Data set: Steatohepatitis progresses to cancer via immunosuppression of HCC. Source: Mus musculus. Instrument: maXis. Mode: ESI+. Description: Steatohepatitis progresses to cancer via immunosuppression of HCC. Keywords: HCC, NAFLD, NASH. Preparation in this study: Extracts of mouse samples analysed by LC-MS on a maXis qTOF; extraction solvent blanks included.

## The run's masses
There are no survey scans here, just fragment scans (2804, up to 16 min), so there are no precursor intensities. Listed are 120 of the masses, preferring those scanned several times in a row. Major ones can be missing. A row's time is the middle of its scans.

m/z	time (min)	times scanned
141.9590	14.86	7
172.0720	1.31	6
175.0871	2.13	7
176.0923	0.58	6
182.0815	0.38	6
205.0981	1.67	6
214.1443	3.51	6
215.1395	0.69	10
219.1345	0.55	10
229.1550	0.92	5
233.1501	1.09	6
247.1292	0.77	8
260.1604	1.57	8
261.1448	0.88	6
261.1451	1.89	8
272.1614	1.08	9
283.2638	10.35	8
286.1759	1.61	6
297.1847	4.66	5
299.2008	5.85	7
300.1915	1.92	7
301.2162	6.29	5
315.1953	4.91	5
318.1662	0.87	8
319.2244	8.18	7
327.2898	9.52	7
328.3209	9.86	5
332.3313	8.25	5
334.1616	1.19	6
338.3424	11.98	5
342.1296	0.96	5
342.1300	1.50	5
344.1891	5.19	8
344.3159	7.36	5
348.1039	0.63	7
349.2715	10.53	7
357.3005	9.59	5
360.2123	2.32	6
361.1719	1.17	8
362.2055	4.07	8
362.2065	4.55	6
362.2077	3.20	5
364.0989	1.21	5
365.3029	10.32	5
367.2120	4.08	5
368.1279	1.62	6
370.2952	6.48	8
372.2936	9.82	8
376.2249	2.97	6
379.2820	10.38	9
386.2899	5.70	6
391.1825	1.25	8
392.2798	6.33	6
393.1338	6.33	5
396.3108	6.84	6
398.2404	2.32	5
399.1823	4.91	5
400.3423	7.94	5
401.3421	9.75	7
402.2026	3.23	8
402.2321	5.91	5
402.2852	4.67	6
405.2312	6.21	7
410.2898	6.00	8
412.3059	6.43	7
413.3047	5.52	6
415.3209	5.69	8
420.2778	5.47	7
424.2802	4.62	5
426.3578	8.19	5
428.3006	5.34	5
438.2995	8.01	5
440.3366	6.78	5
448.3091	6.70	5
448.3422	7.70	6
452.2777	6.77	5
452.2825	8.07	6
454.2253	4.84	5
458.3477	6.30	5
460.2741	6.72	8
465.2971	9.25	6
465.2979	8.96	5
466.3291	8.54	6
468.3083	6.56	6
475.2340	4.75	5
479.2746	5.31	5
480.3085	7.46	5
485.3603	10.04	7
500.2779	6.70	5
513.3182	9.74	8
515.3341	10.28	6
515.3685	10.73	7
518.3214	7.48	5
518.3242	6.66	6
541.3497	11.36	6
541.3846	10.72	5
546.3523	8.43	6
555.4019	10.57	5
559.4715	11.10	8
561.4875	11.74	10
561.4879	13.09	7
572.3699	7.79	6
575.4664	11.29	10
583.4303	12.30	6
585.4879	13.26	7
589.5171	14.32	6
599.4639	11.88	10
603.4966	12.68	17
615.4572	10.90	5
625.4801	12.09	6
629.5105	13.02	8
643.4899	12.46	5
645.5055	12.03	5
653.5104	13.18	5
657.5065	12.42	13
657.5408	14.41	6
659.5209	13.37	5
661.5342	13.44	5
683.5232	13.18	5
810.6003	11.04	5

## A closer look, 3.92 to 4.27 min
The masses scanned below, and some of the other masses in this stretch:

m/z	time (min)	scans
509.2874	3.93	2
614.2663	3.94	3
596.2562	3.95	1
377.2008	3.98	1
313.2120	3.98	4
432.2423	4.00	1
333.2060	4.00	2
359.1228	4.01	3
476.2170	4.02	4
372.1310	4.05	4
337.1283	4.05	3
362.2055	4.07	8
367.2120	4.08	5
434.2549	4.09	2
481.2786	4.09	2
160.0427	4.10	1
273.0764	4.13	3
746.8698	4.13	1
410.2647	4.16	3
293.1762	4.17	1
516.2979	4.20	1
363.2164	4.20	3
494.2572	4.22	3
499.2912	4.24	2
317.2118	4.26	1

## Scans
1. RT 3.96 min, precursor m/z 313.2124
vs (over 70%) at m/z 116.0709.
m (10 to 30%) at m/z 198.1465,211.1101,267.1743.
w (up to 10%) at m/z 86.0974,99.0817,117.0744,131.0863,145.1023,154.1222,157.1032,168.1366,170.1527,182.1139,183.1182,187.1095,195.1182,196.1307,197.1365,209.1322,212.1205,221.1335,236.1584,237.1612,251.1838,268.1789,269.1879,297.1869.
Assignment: Likely formula C16H28N2O4 ([M+H]+, ion C16H29N2O4+). A better scan would help confirm this. Estimated probability 0.84.
Fragment ions:
m/z 86.0974 C5H12N+
m/z 116.0709 C5H10NO2+
m/z 145.1023 C11H13+
m/z 154.1222 C9H16NO+

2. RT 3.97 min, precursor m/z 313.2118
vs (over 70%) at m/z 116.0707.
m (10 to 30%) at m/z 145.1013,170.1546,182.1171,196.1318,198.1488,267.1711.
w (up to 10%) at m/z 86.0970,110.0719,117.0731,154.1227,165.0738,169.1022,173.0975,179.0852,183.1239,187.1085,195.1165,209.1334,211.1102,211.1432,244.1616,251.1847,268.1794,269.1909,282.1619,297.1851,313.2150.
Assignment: Likely formula C16H28N2O4 ([M+H]+, ion C16H29N2O4+). Estimated probability 0.95.
Fragment ions:
m/z 86.0970 C5H12N+
m/z 116.0707 C5H10NO2+
m/z 145.1013 C11H13+
m/z 154.1227 C9H16NO+
m/z 169.1022 C13H13+
m/z 170.1546 C10H20NO+
m/z 182.1171 C10H16NO2+
m/z 187.1085 C8H15N2O3+
m/z 195.1165 C15H15+
m/z 198.1488 C11H20NO2+
m/z 211.1432 C11H19N2O2+
m/z 267.1711 C14H23N2O3+
m/z 313.2150 C16H29N2O4+ (precursor)

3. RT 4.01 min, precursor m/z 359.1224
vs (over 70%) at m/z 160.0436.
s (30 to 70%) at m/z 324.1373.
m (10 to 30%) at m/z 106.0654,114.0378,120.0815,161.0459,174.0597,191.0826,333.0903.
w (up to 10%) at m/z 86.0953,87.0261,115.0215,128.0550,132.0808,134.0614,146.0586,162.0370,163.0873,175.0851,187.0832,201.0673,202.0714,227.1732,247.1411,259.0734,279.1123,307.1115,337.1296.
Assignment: Fragments with one fitting formula: 132.0808 C9H10N+, 120.0815 C8H10N+, 106.0654 C7H8N+. Formula: undetermined. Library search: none.

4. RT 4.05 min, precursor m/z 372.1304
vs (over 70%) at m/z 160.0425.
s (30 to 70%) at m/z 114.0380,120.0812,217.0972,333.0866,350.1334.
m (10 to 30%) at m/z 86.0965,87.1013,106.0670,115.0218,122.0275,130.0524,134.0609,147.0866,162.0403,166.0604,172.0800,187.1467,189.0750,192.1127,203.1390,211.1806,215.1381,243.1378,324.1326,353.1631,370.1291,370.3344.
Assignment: Fragments with one fitting formula: 166.0604 C7H8N3O2+, 120.0812 C8H10N+, 86.0965 C5H12N+. Formula: undetermined. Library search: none.

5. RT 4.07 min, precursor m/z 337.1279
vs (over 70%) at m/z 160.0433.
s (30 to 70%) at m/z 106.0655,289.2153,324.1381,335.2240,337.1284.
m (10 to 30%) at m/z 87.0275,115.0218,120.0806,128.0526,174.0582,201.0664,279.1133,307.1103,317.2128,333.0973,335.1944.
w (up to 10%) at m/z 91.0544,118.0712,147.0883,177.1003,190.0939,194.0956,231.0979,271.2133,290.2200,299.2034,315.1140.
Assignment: Fragments with one fitting formula: 120.0806 C8H10N+, 106.0655 C7H8N+, 91.0544 C7H7+. Formula: undetermined. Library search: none.

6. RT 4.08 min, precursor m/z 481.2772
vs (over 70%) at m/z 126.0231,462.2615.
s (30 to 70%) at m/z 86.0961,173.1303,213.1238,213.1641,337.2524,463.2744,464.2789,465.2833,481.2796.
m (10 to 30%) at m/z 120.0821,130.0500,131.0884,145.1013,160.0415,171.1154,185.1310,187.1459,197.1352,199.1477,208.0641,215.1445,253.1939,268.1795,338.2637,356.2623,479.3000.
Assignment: Fragments with one fitting formula: 145.1013 C11H13+, 130.0500 C5H8NO3+, 86.0961 C5H12N+. Formula: undetermined. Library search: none.

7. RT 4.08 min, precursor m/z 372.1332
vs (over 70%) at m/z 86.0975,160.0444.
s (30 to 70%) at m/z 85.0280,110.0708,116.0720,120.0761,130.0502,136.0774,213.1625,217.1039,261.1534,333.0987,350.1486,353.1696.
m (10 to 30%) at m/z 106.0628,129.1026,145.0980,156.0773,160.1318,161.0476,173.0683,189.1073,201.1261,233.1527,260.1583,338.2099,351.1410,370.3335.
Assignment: Fragments with one fitting formula: 130.0502 C5H8NO3+, 129.1026 C6H13N2O+, 110.0708 C5H8N3+, 85.0280 C4H5O2+. Formula: undetermined. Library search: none.

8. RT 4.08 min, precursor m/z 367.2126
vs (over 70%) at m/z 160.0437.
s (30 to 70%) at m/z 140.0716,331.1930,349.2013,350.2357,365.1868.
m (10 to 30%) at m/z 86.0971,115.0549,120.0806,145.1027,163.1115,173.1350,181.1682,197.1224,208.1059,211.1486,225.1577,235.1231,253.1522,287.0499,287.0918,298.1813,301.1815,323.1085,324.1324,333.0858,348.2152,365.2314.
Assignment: Neutral losses: H2O to 349.2013, 2 H2O to 331.1930. Fragments with one fitting formula: 120.0806 C8H10N+, 115.0549 C9H7+, 86.0971 C5H12N+. Formula: undetermined. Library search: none.

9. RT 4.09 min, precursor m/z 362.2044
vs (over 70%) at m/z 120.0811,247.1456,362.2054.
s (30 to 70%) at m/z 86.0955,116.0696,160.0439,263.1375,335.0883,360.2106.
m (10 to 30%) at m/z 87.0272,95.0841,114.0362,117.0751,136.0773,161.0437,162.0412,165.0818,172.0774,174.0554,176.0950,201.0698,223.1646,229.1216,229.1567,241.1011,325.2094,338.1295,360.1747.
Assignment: Fragments with one fitting formula: 162.0412 C6H4N5O+, 120.0811 C8H10N+. Formula: undetermined. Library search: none.

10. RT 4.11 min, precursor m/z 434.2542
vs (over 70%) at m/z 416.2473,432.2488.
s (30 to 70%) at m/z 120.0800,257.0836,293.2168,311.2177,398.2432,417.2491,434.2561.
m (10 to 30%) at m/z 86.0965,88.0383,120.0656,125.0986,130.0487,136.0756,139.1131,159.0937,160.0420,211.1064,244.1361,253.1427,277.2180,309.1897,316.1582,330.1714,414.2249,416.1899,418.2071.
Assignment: Best ion formula, uncertain: C24H36NO6+.

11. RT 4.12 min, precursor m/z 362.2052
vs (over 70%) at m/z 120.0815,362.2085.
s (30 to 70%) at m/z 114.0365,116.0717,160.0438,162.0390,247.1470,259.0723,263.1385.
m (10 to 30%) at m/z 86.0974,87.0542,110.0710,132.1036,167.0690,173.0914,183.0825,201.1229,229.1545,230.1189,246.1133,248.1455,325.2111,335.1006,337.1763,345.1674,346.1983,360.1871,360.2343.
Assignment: Best ion formula, uncertain: C19H28N3O4+. A better scan would help confirm this.

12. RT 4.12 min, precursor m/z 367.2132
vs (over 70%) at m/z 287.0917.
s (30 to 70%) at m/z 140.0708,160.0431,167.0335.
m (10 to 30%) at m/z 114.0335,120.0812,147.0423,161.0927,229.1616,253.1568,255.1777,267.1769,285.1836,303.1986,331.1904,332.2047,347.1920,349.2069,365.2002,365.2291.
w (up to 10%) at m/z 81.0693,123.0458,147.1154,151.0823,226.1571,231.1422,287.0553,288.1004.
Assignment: Neutral losses: CH2O2 + H2O to 303.1986. Fragments with one fitting formula: 140.0708 C7H10NO2+, 120.0812 C8H10N+, 81.0693 C6H9+. Formula: undetermined. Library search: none.

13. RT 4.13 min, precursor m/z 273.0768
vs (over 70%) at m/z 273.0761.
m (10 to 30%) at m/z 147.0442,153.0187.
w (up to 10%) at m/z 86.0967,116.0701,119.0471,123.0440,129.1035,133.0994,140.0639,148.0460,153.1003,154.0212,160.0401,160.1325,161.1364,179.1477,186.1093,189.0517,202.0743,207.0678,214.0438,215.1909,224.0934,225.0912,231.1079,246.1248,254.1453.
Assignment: Fragments with one fitting formula: 123.0440 C7H7O2+, 86.0967 C5H12N+. Formula: undetermined. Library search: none.

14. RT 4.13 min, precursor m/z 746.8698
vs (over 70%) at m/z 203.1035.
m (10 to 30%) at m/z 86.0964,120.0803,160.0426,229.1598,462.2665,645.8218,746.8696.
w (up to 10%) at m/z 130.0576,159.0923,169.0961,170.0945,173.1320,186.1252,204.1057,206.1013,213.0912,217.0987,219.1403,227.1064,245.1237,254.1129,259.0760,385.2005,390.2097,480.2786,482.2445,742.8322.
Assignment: Fragments with one fitting formula: 173.1320 C13H17+, 159.0923 C10H11N2+, 120.0803 C8H10N+, 86.0964 C5H12N+. Formula: undetermined. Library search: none.

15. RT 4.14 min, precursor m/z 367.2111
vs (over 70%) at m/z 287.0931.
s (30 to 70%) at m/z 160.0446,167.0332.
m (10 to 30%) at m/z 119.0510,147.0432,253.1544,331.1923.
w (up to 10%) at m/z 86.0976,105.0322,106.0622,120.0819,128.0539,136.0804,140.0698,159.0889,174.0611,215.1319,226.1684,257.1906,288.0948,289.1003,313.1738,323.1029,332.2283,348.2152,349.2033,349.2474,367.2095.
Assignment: Best ion formula, uncertain: C20H31O6+. A better scan would help confirm this.

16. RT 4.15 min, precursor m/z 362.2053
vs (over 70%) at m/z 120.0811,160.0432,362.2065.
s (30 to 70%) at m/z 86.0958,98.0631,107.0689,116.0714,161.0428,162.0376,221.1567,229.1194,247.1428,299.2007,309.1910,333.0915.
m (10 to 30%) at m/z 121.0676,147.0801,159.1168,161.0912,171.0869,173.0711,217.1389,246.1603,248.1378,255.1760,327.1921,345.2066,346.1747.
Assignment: Best ion formula, uncertain: C19H28N3O4+. A better scan would help confirm this.

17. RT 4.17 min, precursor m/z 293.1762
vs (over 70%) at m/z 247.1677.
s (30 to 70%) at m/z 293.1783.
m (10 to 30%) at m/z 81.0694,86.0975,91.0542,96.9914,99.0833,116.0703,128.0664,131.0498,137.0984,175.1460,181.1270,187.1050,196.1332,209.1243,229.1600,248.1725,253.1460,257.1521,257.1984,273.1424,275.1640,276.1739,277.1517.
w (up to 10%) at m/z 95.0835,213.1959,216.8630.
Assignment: Neutral losses: CH2O2 + H2O to 229.1600. Fragments with one fitting formula: 91.0542 C7H7+, 81.0694 C6H9+. Formula: undetermined. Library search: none.

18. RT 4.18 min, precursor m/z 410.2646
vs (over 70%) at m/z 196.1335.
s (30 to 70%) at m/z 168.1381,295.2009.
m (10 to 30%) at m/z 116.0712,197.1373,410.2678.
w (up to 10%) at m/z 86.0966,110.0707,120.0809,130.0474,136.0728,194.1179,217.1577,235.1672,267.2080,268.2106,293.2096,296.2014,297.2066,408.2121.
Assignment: Likely formula C21H35N3O5 ([M+H]+, ion C21H36N3O5+). Estimated probability 0.95. Class: Carboxylic acids and derivatives.
Fragment ions:
m/z 116.0712 C5H10NO2+
m/z 120.0809 C8H10N+
m/z 168.1381 C10H18NO+
m/z 196.1335 C11H18NO2+
m/z 267.2080 C15H27N2O2+
m/z 295.2009 C16H27N2O3+
m/z 410.2678 C21H36N3O5+ (precursor)

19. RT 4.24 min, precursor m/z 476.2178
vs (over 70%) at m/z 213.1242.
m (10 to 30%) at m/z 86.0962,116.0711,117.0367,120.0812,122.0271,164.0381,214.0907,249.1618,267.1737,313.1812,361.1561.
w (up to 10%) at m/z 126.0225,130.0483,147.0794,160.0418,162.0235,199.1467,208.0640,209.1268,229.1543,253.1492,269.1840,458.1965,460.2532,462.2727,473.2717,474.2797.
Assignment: Fragments with one fitting formula: 120.0812 C8H10N+, 116.0711 C5H10NO2+, 86.0962 C5H12N+. Formula: undetermined. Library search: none.

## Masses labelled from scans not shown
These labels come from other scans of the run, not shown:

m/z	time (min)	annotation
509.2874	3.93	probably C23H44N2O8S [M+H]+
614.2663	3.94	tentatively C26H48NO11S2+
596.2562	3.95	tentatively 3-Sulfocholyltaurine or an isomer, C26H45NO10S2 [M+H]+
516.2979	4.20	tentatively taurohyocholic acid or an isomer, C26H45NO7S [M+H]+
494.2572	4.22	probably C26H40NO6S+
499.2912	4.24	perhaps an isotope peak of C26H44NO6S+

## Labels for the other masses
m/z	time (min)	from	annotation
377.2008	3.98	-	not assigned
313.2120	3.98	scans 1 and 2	probably C16H28N2O4 [M+H]+
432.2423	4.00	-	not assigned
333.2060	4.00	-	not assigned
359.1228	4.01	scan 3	not assigned
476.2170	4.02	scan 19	not assigned
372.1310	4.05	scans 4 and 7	not assigned
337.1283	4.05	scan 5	not assigned
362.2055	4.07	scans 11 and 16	tentatively C19H28N3O4+
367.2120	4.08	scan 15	tentatively C20H31O6+
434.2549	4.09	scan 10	tentatively C24H36NO6+
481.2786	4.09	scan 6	not assigned
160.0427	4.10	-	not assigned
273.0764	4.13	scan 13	not assigned
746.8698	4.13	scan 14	not assigned
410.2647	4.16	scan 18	probably C21H35N3O5 [M+H]+
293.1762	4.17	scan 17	not assigned
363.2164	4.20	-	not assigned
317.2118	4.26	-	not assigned